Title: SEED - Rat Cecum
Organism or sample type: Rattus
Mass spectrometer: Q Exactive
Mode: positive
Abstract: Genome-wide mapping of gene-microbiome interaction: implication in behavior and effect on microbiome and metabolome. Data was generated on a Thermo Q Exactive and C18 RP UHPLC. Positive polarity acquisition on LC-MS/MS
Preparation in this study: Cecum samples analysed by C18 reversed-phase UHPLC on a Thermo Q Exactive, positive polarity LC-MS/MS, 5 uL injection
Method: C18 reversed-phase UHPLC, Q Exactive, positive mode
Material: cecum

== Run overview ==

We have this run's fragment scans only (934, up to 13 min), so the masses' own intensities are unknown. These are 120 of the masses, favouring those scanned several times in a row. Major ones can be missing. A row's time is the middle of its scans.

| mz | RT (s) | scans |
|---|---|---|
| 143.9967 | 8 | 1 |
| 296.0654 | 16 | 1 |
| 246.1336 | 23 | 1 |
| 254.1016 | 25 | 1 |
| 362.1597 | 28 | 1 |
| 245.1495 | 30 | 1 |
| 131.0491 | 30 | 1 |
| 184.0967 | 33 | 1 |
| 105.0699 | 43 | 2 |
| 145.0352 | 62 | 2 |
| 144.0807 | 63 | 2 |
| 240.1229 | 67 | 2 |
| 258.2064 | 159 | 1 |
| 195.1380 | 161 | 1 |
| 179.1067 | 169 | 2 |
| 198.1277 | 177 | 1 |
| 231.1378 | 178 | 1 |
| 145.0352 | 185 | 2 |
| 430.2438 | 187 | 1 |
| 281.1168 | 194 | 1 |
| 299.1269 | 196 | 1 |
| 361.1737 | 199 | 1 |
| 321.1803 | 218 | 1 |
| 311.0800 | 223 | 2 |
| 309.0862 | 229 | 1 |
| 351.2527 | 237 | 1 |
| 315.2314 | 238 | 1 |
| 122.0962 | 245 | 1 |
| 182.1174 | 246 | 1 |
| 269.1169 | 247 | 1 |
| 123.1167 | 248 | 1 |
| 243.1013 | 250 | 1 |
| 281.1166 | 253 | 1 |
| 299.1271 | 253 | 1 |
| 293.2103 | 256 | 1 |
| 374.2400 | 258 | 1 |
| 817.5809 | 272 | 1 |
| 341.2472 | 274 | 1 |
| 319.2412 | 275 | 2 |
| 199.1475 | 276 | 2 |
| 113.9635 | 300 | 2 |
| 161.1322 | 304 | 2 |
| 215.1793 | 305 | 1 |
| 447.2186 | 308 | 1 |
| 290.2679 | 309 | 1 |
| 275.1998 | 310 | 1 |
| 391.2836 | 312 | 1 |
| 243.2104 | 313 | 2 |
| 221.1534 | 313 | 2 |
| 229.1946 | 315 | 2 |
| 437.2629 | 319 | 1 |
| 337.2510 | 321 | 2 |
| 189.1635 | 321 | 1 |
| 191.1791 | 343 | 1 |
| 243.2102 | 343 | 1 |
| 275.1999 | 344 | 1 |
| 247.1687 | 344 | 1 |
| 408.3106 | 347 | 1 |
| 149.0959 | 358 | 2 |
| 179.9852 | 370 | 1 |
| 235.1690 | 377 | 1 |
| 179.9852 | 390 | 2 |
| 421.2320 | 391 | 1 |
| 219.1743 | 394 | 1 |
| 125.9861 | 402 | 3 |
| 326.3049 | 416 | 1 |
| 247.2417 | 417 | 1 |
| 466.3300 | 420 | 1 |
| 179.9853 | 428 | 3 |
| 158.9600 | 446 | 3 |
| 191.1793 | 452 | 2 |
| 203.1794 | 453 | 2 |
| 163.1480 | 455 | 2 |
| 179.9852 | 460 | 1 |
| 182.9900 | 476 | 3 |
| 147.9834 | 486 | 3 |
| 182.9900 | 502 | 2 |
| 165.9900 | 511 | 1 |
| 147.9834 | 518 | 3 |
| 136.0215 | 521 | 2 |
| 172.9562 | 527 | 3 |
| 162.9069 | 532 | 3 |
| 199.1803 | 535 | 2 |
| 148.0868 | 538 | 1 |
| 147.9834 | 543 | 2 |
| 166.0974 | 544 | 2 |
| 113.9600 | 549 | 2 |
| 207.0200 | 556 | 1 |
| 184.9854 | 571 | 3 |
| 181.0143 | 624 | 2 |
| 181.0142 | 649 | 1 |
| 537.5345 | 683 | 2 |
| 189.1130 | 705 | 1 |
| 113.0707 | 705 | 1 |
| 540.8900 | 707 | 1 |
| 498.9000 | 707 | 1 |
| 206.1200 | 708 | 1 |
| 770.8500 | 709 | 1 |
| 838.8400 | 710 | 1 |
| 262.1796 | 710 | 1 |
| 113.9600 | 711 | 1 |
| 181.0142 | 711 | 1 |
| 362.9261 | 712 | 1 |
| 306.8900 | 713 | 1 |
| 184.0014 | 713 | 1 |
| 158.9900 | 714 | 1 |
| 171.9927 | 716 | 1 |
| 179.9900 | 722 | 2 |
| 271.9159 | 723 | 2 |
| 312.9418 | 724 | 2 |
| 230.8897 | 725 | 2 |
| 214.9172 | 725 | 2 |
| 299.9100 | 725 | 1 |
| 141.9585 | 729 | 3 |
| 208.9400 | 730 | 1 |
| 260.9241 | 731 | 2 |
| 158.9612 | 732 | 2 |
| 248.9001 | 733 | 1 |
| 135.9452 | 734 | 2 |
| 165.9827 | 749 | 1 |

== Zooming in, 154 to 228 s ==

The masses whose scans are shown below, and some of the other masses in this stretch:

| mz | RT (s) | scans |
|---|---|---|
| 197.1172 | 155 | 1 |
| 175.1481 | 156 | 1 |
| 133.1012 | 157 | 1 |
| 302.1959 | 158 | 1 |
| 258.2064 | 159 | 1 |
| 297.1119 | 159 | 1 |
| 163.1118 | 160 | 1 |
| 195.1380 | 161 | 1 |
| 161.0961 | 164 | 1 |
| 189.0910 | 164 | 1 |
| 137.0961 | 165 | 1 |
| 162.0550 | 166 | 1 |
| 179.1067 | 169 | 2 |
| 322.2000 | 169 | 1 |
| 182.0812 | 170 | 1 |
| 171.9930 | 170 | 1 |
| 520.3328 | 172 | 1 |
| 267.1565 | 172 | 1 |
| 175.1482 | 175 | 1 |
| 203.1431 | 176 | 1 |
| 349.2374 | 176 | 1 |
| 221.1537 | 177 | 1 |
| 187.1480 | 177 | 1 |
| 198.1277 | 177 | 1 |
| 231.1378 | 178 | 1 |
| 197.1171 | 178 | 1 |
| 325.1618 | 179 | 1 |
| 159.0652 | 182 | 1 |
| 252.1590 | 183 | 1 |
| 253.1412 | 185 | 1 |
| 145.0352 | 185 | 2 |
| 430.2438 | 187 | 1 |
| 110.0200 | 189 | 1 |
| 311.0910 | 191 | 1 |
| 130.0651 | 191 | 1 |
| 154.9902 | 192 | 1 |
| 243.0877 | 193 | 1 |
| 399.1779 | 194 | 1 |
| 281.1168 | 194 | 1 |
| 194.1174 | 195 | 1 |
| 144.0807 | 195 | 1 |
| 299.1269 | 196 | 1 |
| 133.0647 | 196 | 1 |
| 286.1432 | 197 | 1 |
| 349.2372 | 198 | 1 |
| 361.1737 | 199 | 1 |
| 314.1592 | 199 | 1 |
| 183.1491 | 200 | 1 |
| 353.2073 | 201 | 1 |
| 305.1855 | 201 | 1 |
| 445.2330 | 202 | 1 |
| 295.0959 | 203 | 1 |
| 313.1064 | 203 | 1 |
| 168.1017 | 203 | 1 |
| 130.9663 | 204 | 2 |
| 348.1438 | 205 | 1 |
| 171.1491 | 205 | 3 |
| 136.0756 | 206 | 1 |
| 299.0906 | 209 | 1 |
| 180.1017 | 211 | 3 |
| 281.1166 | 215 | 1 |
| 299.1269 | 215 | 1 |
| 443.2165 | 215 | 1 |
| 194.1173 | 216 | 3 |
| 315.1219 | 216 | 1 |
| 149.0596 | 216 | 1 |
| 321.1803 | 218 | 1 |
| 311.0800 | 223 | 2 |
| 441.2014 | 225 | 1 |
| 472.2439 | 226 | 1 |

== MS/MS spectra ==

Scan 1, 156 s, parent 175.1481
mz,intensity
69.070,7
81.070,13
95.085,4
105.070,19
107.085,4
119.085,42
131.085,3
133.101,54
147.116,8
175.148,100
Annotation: Composition C13H19+; not identified further. Estimated probability 1.00.
Peaks: 175.148 C13H19+ (precursor) | 147.116 C11H15+ (loss of C2H4) | 133.101 C10H13+ (loss of C3H6) | 131.085 C10H11+ (loss of C3H8) | 119.085 C9H11+ (loss of C4H8) | 107.085 C8H11+ (loss of C5H8) | 105.070 C8H9+ (loss of C5H10) | 95.085 C7H11+ (loss of C6H8) | 81.070 C6H9+ (loss of C7H10) | 69.070 C5H9+
Structure candidates for C13H20O [M+H-H2O]+, most likely first: 2,5,5-trimethyl-1,3,6,7-tetrahydronaphthalen-2-ol, CC1(O)CC=C2C(=CCCC2(C)C)C1 (12%) | CC1=CC2=CC(O)CC(C)(C)C2CC1 (in silico) (3%) | none of these (85%)

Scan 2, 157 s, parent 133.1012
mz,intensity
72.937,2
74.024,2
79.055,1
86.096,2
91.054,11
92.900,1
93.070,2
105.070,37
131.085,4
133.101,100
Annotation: Composition C10H13+; not identified further. Estimated probability 1.00.
Peaks: 133.101 C10H13+ (precursor) | 105.070 C8H9+ (loss of C2H4) | 93.070 C7H9+ (loss of C3H4) | 91.054 C7H7+ (loss of C3H6)

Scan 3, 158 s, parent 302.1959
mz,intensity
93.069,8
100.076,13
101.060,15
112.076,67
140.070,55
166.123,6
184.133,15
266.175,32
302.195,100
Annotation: Likely formula C15H27NO5 ([M+H]+, ion C15H28NO5+). Estimated probability 0.92.
Peaks: 302.195 C15H28NO5+ (precursor) | 266.175 C15H24NO3+ (loss of 2 H2O) | 184.133 C10H18NO2+ | 166.123 C10H16NO+ | 140.070 C7H10NO2+ | 112.076 C6H10NO+ | 101.060 C5H9O2+ | 100.076 C5H10NO+ | 93.069 C7H9+

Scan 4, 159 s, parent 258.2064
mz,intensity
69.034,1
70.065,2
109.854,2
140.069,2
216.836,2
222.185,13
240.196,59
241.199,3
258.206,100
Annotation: Likely formula C14H27NO3 ([M+H]+, ion C14H28NO3+). Estimated probability 0.94.
Peaks: 258.206 C14H28NO3+ (precursor) | 240.196 C14H26NO2+ (loss of H2O) | 222.185 C14H24NO+ (loss of 2 H2O)
Structure candidates for C14H27NO3 [M+H]+, most likely first: CC1NC(CCCCCCCC(=O)O)CCC1O (21%) | none of these (79%)

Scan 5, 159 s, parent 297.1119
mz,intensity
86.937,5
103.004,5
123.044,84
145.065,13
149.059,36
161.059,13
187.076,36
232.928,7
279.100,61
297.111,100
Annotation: Composition C18H17O4+; not identified further. Estimated probability 1.00.
Peaks: 297.111 C18H17O4+ (precursor) | 279.100 C18H15O3+ (loss of H2O) | 187.076 C12H11O2+ | 161.059 C10H9O2+ | 149.059 C9H9O2+ | 145.065 C10H9O+ | 123.044 C7H7O2+

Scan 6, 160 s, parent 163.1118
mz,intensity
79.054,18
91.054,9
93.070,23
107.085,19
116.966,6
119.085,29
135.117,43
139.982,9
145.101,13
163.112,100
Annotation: Composition C11H15O+; not identified further. Estimated probability 1.00.
Peaks: 163.112 C11H15O+ (precursor) | 145.101 C11H13+ (loss of H2O) | 135.117 C10H15+ (loss of CO) | 119.085 C9H11+ (loss of C2H4O) | 107.085 C8H11+ (loss of C3H4O) | 93.070 C7H9+ (loss of C4H6O) | 91.054 C7H7+ (loss of C4H8O) | 79.054 C6H7+ (loss of C5H8O)

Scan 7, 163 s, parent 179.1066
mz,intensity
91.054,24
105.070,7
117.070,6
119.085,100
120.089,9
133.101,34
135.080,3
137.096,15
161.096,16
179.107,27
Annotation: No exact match. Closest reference: 3-hydroxy-4,6-nonadienoic acid, CCC=CC=CC(O)CC(=O)O ([M+H-H2O]+ 153.0910), shifted by +26.0157 (+C2H2). Ion formula C11H15O2+. Probably C2H2 more (two carbons and a double bond); the site is not known. Treat the relationship as a lead only.
Peaks: 179.107 C11H15O2+ (precursor) | 161.096 C11H13O+ (loss of H2O) | 137.096 C9H13O+ (loss of C2H2O) | 135.080 C9H11O+ (loss of C2H4O) | 133.101 C10H13+ (loss of CH2O2) | 119.085 C9H11+ (loss of C2H4O2) | 117.070 C9H9+ (loss of C2H6O2) | 105.070 C8H9+ (loss of C3H6O2) | 91.054 C7H7+ (loss of C4H8O2)

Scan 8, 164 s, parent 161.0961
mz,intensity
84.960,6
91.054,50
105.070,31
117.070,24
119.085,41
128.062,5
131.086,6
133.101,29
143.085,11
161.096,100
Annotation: Composition C11H13O+; not identified further. Estimated probability 1.00.
Peaks: 161.096 C11H13O+ (precursor) | 143.085 C11H11+ (loss of H2O) | 133.101 C10H13+ (loss of CO) | 131.086 C10H11+ (loss of CH2O) | 128.062 C10H8+• | 119.085 C9H11+ (loss of C2H2O) | 117.070 C9H9+ (loss of C2H4O) | 105.070 C8H9+ (loss of C3H4O) | 91.054 C7H7+ (loss of C4H6O)

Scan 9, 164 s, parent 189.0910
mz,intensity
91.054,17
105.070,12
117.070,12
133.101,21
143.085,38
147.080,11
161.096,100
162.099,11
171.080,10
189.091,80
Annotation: Composition C12H13O2+; not identified further. Estimated probability 1.00.
Peaks: 189.091 C12H13O2+ (precursor) | 171.080 C12H11O+ (loss of H2O) | 161.096 C11H13O+ (loss of CO) | 147.080 C10H11O+ (loss of C2H2O) | 143.085 C11H11+ (loss of CH2O2) | 133.101 C10H13+ (loss of C2O2) | 117.070 C9H9+ (loss of C3H4O2) | 105.070 C8H9+ (loss of C4H4O2) | 91.054 C7H7+ (loss of C5H6O2)
Structure candidates for C12H14O3 [M+H-H2O]+, most likely first: 7-(5-oxocyclopenten-1-yl)hept-5-ynoic acid, O=C(O)CCCC#CCC1=CCCC1=O (7%) | 9-butylidene-8,10-dioxatricyclo[4.3.1.01,6]dec-4-en-7-one, CCCC=C1OC(=O)C23C=CCCC12O3 (3%) | none of these (90%)

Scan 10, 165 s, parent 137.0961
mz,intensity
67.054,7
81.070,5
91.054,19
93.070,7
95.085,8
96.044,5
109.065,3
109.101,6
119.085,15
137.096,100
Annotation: Composition C9H13O+; not identified further. Estimated probability 1.00.
Peaks: 137.096 C9H13O+ (precursor) | 119.085 C9H11+ (loss of H2O) | 109.101 C8H13+ (loss of CO) | 109.065 C7H9O+ (loss of C2H4) | 95.085 C7H11+ (loss of C2H2O) | 93.070 C7H9+ (loss of C2H4O) | 91.054 C7H7+ (loss of C2H6O) | 81.070 C6H9+ (loss of C3H4O) | 67.054 C5H7+ (loss of C4H6O)

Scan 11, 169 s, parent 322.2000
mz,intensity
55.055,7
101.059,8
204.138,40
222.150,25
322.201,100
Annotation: Composition C18H28NO4+; not identified further. Estimated probability 1.00.
Peaks: 322.201 C18H28NO4+ (precursor) | 222.150 C13H20NO2+ | 204.138 C13H18NO+ | 101.059 C5H9O2+ | 55.055 C4H7+

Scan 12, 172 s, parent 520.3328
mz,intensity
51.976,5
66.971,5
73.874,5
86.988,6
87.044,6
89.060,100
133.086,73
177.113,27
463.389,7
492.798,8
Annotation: C22H46O12, seen as [M+NH4]+; assigned to undecaethylene glycol, OCCOCCOCCOCCOCCOCCOCCOCCOCCOCCOCCO. Estimated probability 0.94. Class: Organooxygen compounds.
Peaks: 177.113 C8H17O4+ (piece *CCOCCOCCOCCO) | 133.086 C6H13O3+ (piece *CCOCCOCCO) | 89.060 C4H9O2+ (piece *CCOCCO) | 87.044 C4H7O2+
Structure candidates for C22H46O12 [M+NH4]+, most likely first: undecaethylene glycol, OCCOCCOCCOCCOCCOCCOCCOCCOCCOCCOCCO (94%) | none of these (6%)

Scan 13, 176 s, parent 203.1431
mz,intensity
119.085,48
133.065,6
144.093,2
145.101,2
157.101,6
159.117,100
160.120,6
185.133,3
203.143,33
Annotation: Composition C14H19O+; not identified further. May be an in-source fragment. Estimated probability 0.99.
Peaks: 203.143 C14H19O+ (precursor) | 159.117 C12H15+ (loss of C2H4O) | 157.101 C12H13+ (loss of C2H6O) | 133.065 C9H9O+ (loss of C5H10) | 119.085 C9H11+ (loss of C5H8O)

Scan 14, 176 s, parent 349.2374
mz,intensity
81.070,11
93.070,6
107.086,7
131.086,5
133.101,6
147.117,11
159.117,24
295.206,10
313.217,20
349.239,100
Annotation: [M+H]+ of C21H32O4; a weak lead is Alfadolone, CC12CC(=O)C3C(CCC4CC(O)CCC43C)C1CCC2C(=O)CO or something close to it. Estimated probability 0.64.
Peaks: 349.239 C21H33O4+ (precursor) | 313.217 C21H29O2+ (loss of 2 H2O) | 295.206 C21H27O+ (loss of 3 H2O) | 159.117 C12H15+ | 147.117 C11H15+ | 133.101 C10H13+ | 131.086 C10H11+ | 107.086 C8H11+ | 93.070 C7H9+ | 81.070 C6H9+
Structure candidates, most likely first: Alfadolone, CC12CC(=O)C3C(CCC4CC(O)CCC43C)C1CCC2C(=O)CO as [M+H]+ (48%) | CC(=O)C1(O)CCC2C3CCC4CC(O)CCC4(C)C3C(=O)CC21C as [M+H]+ (10%) | 17alpha,21-Dihydroxypregnenolone, CC12CCC(O)CC1=CCC1C2CCC2(C)C1CCC2(O)C(=O)CO as [M+H]+ (7%) | CC12CCC(O)CC1CCC1C2C(O)CC2(C)C1CCC2(O)C(=O)CO as [M+H-H2O]+ (6%) | none of these (29%)

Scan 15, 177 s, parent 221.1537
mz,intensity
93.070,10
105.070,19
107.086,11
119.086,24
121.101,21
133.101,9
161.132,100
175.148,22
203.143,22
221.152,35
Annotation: Likely formula C14H20O2 ([M+H]+, ion C14H21O2+). Estimated probability 0.82.
Peaks: 221.152 C14H21O2+ (precursor) | 203.143 C14H19O+ (loss of H2O) | 175.148 C13H19+ (loss of CH2O2) | 161.132 C12H17+ (loss of C2H4O2) | 133.101 C10H13+ (loss of C4H8O2) | 121.101 C9H13+ | 119.086 C9H11+ | 107.086 C8H11+ | 105.070 C8H9+ | 93.070 C7H9+

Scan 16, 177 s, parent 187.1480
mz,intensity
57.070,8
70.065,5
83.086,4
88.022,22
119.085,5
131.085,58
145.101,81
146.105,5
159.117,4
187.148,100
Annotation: Composition C14H19+; not identified further. Estimated probability 1.00.
Peaks: 187.148 C14H19+ (precursor) | 159.117 C12H15+ (loss of C2H4) | 145.101 C11H13+ (loss of C3H6) | 131.085 C10H11+ (loss of C4H8) | 119.085 C9H11+ (loss of C5H8) | 83.086 C6H11+ | 57.070 C4H9+

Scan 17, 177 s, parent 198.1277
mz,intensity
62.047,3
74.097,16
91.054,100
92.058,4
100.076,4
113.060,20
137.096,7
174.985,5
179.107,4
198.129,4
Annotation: Composition C14H16N+; not identified further. Estimated probability 1.00. Class: Benzene and substituted derivatives.
Peaks: 198.129 C14H16N+ (precursor) | 91.054 C7H7+

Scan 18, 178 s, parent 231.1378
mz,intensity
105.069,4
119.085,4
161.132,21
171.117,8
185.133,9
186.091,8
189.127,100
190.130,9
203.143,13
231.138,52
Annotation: Composition C15H19O2+; not identified further. Estimated probability 1.00.
Peaks: 231.138 C15H19O2+ (precursor) | 203.143 C14H19O+ (loss of CO) | 189.127 C13H17O+ (loss of C2H2O) | 185.133 C14H17+ (loss of CH2O2) | 171.117 C13H15+ (loss of C2H4O2) | 161.132 C12H17+ (loss of C3H2O2) | 119.085 C9H11+

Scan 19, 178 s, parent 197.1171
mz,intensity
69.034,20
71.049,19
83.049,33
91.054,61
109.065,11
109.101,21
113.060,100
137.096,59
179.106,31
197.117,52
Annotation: Composition C11H17O3+; not identified further. Estimated probability 0.99.
Peaks: 197.117 C11H17O3+ (precursor) | 179.106 C11H15O2+ (loss of H2O) | 137.096 C9H13O+ (loss of C2H4O2) | 113.060 C6H9O2+ (loss of C5H8O) | 109.101 C8H13+ (loss of C3H4O3) | 109.065 C7H9O+ (loss of C4H8O2) | 91.054 C7H7+ | 83.049 C5H7O+ | 71.049 C4H7O+ | 69.034 C4H5O+

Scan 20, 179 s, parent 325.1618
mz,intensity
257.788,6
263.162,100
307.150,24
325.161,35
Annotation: Composition C15H26NaO6+; not identified further. Estimated probability 0.96.
Peaks: 325.161 C15H26NaO6+ (precursor) | 307.150 C15H24NaO5+ (loss of H2O) | 263.162 C14H24NaO3+ (loss of CH2O3)

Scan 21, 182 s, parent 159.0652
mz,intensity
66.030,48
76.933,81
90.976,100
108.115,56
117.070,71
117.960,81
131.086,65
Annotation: Best ion formula, uncertain: C7H11O4+. This scan alone may not settle the call.

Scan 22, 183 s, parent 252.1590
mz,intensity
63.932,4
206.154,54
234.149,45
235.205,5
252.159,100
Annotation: Likely formula C14H21NO3 ([M+H]+, ion C14H22NO3+). Estimated probability 0.70.
Peaks: 252.159 C14H22NO3+ (precursor) | 234.149 C14H20NO2+ (loss of H2O) | 206.154 C13H20NO+ (loss of CH2O2)
Structure candidates for C14H21NO3 [M+H]+, most likely first: CCN1C(=O)C2C3CC4C(OC1(C(C)C)C42)C3O (7%) | CCCC(Cc1ncc(C)c(OC)c1C)C(=O)O (5%) | CCCCN1CCC2C=CCC(C(=O)O)C2C1=O (4%) | none of these (84%)

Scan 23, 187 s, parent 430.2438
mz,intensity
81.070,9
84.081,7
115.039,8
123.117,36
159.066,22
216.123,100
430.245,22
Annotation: [M+H]+ of C21H35NO8, probably COC(=O)CCC(=O)OCCN1C(C)(C)CC(OC(=O)CCC(=O)OC)CC1(C)C. Estimated probability 0.77. Class: Carboxylic acids and derivatives.
Peaks: 430.245 C21H36NO8+ (precursor) | 216.123 C10H18NO4+ | 159.066 C7H11O4+ (piece *CCOC(=O)CCC(=O)OC) | 123.117 C9H15+ | 115.039 C5H7O3+ (piece *C(=O)CCC(=O)OC) | 84.081 C5H10N+ tetrahydropyridinium (piperidine type) | 81.070 C6H9+
Structure candidates for C21H35NO8 [M+H]+, most likely first: COC(=O)CCC(=O)OCCN1C(C)(C)CC(OC(=O)CCC(=O)OC)CC1(C)C (77%) | none of these (23%)

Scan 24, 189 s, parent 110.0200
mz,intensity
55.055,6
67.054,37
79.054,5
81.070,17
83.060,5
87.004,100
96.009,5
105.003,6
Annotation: Reads as inorganic or metal-containing ion. This scan alone may not settle the call. Estimated probability 0.90.

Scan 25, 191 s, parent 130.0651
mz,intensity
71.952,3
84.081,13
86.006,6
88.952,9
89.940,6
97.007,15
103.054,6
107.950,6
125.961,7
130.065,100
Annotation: Best ion formula, uncertain: C9H8N+. This ion alone may not settle the call.

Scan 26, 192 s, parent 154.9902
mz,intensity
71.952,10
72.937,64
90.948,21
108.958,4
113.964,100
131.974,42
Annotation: Reads as inorganic or metal-containing ion. Estimated probability 0.80.

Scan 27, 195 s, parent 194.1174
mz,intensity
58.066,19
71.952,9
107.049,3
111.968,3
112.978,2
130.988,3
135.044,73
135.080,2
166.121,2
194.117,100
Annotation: Tentatively (4-carboxyphenyl)methyl-trimethylazanium, C[N+](C)(C)Cc1ccc(C(=O)O)cc1 (C11H16NO2, [M]+). Estimated probability 0.57.
Peaks: 194.117 C11H16NO2+ (precursor) | 135.044 C8H7O2+ (loss of C3H9N) | 58.066 C3H8N+
Structure candidates for C11H16NO2 [M]+, most likely first: (4-carboxyphenyl)methyl-trimethylazanium, C[N+](C)(C)Cc1ccc(C(=O)O)cc1 (57%) | (3-carboxyphenyl)methyl-trimethylazanium, C[N+](C)(C)Cc1cccc(C(=O)O)c1 (6%) | none of these (37%)

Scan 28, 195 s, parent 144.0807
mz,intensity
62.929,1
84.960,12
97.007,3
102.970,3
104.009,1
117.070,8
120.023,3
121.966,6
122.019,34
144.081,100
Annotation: Composition C10H10N+; not identified further. May be an in-source fragment.

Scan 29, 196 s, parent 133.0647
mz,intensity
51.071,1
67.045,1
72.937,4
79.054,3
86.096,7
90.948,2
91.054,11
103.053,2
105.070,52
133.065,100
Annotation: Losses from the precursor: CO to 105.070, C2H2O to 91.054. By mass alone: 105.070 C8H9+, 91.054 C7H7+, 86.096 C5H12N+. No confident formula. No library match.

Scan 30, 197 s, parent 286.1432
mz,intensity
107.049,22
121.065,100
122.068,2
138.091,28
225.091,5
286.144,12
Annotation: [M+H]+ of C17H19NO3, probably 3-(4-hydroxyphenyl)-N-[2-(4-hydroxyphenyl)ethyl]propanamide, O=C(CCc1ccc(O)cc1)NCCc1ccc(O)cc1. Estimated probability 0.72. Class: Phenols.
Peaks: 286.144 C17H20NO3+ (precursor) | 225.091 C15H13O2+ (loss of C2H7NO) | 138.091 C8H12NO+ (piece *NCCc1ccc(O)cc1) | 121.065 C8H9O+ (piece *CCc1ccc(O)cc1) | 107.049 C7H7O+ hydroxybenzyl
Structure candidates for C17H19NO3 [M+H]+, most likely first: 3-(4-hydroxyphenyl)-N-[2-(4-hydroxyphenyl)ethyl]propanamide, O=C(CCc1ccc(O)cc1)NCCc1ccc(O)cc1 (72%) | none of these (28%)

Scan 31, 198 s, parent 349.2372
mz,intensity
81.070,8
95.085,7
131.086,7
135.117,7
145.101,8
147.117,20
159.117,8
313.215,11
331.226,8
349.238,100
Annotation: Tentatively Alfadolone, CC12CC(=O)C3C(CCC4CC(O)CCC43C)C1CCC2C(=O)CO (C21H32O4, [M+H]+). Estimated probability 0.51.
Peaks: 349.238 C21H33O4+ (precursor) | 331.226 C21H31O3+ (loss of H2O) | 313.215 C21H29O2+ (loss of 2 H2O) | 159.117 C12H15+ | 147.117 C11H15+ | 145.101 C11H13+ | 135.117 C10H15+ | 131.086 C10H11+ | 95.085 C7H11+ | 81.070 C6H9+
Structure candidates for C21H32O4 [M+H]+, most likely first: Alfadolone, CC12CC(=O)C3C(CCC4CC(O)CCC43C)C1CCC2C(=O)CO (51%) | CC(=O)C1(O)CCC2C3CCC4CC(O)CCC4(C)C3C(=O)CC21C (8%) | none of these (41%)

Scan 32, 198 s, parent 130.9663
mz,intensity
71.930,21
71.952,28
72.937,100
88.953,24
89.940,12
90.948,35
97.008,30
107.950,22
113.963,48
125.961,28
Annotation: Reads as inorganic or metal-containing ion. Estimated probability 0.80.

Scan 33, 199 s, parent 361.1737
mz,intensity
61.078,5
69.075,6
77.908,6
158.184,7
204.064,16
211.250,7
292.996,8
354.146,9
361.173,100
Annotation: Best ion formula, uncertain: C17H26N2NaO5+. This scan alone may not settle the call.

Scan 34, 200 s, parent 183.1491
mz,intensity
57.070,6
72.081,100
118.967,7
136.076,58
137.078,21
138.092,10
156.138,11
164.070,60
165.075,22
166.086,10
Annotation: Composition C10H19N2O+; not identified further. Much of the strong signal is not assigned to this ion.

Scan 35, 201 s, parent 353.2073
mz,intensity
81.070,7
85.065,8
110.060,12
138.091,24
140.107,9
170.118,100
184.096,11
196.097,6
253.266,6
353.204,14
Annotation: Composition C21H30NaO3+; not identified further. This ion alone may not settle the call. Much of the strong signal is not assigned to this ion.

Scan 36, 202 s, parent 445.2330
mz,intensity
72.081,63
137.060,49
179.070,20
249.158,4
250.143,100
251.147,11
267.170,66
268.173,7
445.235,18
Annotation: Tentatively JBIR-94, COc1cc(CCC(=O)NCCCCNC(=O)CCc2ccc(O)c(OC)c2)ccc1O (C24H32N2O6, [M+H]+). Estimated probability 0.70. Class: Phenols.
Peaks: 445.235 C24H33N2O6+ (precursor) | 267.170 C14H23N2O3+ | 250.143 C14H20NO3+ | 179.070 C10H11O3+ | 137.060 C8H9O2+ | 72.081 C4H10N+
Structure candidates for C24H32N2O6 [M+H]+, most likely first: JBIR-94, COc1cc(CCC(=O)NCCCCNC(=O)CCc2ccc(O)c(OC)c2)ccc1O (70%) | none of these (30%)

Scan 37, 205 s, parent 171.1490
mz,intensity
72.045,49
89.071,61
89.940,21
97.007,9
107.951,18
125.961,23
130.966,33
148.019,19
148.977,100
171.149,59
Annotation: Best ion formula, uncertain: C9H19N2O+. Much of the strong signal is not assigned to this ion.

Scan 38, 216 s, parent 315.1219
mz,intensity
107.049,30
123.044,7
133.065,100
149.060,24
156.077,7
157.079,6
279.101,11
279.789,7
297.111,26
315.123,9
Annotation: Likely formula C18H18O5 ([M+H]+, ion C18H19O5+). Estimated probability 0.95. Class: Furanoid lignans.
Peaks: 315.123 C18H19O5+ (precursor) | 297.111 C18H17O4+ (loss of H2O) | 279.101 C18H15O3+ (loss of 2 H2O) | 149.060 C9H9O2+ | 133.065 C9H9O+ | 123.044 C7H7O2+ | 107.049 C7H7O+
Structure candidates for C18H18O5 [M+H]+, most likely first: 5-Hydroxyenterolactone, O=C1OCC(Cc2cccc(O)c2)C1Cc1cc(O)cc(O)c1 (26%) | 4'-Hydroxyenterolactone, O=C1OCC(Cc2ccc(O)c(O)c2)C1Cc1cccc(O)c1 (10%) | 4-Hydroxyenterolactone, O=C1OCC(Cc2cccc(O)c2)C1Cc1ccc(O)c(O)c1 (8%) | 6'-Hydroxyenterolactone, O=C1OCC(Cc2cc(O)ccc2O)C1Cc1cccc(O)c1 (4%) | 6-Hydroxyenterolactone, O=C1OCC(Cc2cccc(O)c2)C1Cc1cc(O)ccc1O (4%) | none of these (48%)

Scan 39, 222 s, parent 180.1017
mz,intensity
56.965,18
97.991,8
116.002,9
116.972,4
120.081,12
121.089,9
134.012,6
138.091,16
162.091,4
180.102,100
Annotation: Composition C10H14NO2+; not identified further.

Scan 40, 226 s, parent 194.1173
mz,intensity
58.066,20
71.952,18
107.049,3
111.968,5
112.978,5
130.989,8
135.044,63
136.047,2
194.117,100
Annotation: Likely formula C11H16NO2 ([M]+, ion C11H16NO2+). Estimated probability 0.81.
Peaks: 194.117 C11H16NO2+ (precursor) | 135.044 C8H7O2+ (loss of C3H9N) | 107.049 C7H7O+ (loss of C4H9NO) | 58.066 C3H8N+
Structure candidates for C11H16NO2 [M]+, most likely first: (4-carboxyphenyl)methyl-trimethylazanium, C[N+](C)(C)Cc1ccc(C(=O)O)cc1 (48%) | (3-carboxyphenyl)methyl-trimethylazanium, C[N+](C)(C)Cc1cccc(C(=O)O)c1 (3%) | none of these (49%)

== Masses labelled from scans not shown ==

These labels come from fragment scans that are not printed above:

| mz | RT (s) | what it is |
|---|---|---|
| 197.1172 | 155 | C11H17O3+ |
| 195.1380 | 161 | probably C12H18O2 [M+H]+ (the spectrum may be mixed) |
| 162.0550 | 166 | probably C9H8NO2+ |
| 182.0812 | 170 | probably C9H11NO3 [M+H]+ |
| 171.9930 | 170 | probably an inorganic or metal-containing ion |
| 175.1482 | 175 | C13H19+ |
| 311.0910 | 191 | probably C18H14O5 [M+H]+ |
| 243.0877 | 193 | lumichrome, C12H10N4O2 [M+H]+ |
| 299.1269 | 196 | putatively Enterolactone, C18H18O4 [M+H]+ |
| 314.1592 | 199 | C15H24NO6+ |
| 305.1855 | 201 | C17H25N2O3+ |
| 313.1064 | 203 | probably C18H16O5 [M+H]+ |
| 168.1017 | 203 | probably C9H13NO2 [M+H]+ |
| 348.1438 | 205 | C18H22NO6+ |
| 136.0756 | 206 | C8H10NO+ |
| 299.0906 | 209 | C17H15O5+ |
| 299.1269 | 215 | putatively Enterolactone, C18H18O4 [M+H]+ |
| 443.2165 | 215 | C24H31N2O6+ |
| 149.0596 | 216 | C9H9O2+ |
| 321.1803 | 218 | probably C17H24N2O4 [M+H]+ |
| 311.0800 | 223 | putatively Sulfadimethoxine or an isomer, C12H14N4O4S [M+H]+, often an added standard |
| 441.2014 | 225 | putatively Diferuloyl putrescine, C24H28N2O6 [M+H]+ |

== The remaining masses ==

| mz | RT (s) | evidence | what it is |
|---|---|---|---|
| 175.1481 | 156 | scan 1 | C13H19+ |
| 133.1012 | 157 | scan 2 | C10H13+ |
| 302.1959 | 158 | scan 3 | probably C15H27NO5 [M+H]+ |
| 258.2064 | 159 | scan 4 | probably C14H27NO3 [M+H]+ |
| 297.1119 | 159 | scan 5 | C18H17O4+ |
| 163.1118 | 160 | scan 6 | C11H15O+ |
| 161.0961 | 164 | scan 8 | C11H13O+ |
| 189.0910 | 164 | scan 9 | C12H13O2+ |
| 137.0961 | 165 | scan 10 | C9H13O+ |
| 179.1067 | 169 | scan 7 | C11H15O2+ |
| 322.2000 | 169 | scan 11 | C18H28NO4+ |
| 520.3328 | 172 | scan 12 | undecaethylene glycol, C22H46O12 [M+NH4]+, usually a lab contaminant |
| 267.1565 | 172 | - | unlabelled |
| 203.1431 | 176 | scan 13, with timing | probably [M+H-H2O]+ of the molecule that gives 221.1537 (C14H20O2) |
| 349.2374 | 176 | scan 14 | tentatively Alfadolone or an isomer, C21H32O4 [M+H]+ |
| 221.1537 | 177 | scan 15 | probably C14H20O2 [M+H]+ |
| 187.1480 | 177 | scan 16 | C14H19+ |
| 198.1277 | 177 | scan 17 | C14H16N+ |
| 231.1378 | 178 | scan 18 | C15H19O2+ |
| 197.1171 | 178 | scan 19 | C11H17O3+ |
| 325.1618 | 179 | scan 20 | C15H26NaO6+ |
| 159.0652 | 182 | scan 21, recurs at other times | tentatively C7H11O4+ (perhaps background, or a peak's tail) |
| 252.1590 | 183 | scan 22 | probably C14H21NO3 [M+H]+ |
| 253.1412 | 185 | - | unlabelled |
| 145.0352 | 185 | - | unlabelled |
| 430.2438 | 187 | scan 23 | likely COC(=O)CCC(=O)OCCN1C(C)(C)CC(OC(=O)CCC(=O)OC)CC1(C)C, C21H35NO8 [M+H]+, usually a lab contaminant |
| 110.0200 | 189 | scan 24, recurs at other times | probably an inorganic or metal-containing ion (perhaps background, or a peak's tail) |
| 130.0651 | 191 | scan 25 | tentatively C9H8N+ |
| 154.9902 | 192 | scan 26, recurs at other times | probably an inorganic or metal-containing ion (perhaps background, or a peak's tail) |
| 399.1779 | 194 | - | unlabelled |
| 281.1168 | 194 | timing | probably [M+H-H2O]+ of the molecule that gives 299.1269 (putatively Enterolactone) |
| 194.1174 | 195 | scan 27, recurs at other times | tentatively (4-carboxyphenyl)methyl-trimethylazanium, C11H16NO2 [M]+, usually a lab contaminant (perhaps background, or a peak's tail) |
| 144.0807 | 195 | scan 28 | probably C10H10N+ |
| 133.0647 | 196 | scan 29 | unlabelled |
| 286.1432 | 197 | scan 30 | likely 3-(4-hydroxyphenyl)-N-[2-(4-hydroxyphenyl)ethyl]propanamide, C17H19NO3 [M+H]+ |
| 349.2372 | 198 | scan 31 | tentatively Alfadolone, C21H32O4 [M+H]+ |
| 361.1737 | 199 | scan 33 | tentatively C17H26N2NaO5+ |
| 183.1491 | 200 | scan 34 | probably C10H19N2O+ (the spectrum may be mixed) |
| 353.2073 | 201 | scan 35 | probably C21H30NaO3+ (the spectrum may be mixed) |
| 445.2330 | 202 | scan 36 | tentatively JBIR-94, C24H32N2O6 [M+H]+ |
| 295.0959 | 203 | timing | probably [M+H-H2O]+ of the molecule that gives 313.1064 (C18H16O5) |
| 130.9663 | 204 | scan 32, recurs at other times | probably an inorganic or metal-containing ion (perhaps background, or a peak's tail) |
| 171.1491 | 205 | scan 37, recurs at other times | tentatively C9H19N2O+ (the spectrum may be mixed) (perhaps background, or a peak's tail) |
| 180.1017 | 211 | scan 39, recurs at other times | probably C10H14NO2+ (perhaps background, or a peak's tail) |
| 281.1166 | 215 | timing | probably [M+H-H2O]+ of the molecule that gives 299.1269 (putatively Enterolactone) |
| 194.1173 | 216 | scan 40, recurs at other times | probably C11H16NO2 [M]+ (perhaps background, or a peak's tail) |
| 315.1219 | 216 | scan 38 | probably C18H18O5 [M+H]+ |
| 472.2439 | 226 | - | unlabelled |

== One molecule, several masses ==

- At 177 s, 2 masses probably come from one molecule, C14H20O2: 221.1537 [M+H]+ and 203.1431 [M+H-H2O]+.
- At 196 s, 2 masses probably come from one molecule, putatively Enterolactone (C18H18O4): 299.1269 [M+H]+ and 281.1168 [M+H-H2O]+.
- At 203 s, 2 masses probably come from one molecule, C18H16O5: 313.1064 [M+H]+ and 295.0959 [M+H-H2O]+.
- At 215 s, 2 masses probably come from one molecule, putatively Enterolactone (C18H18O4): 299.1269 [M+H]+ and 281.1166 [M+H-H2O]+.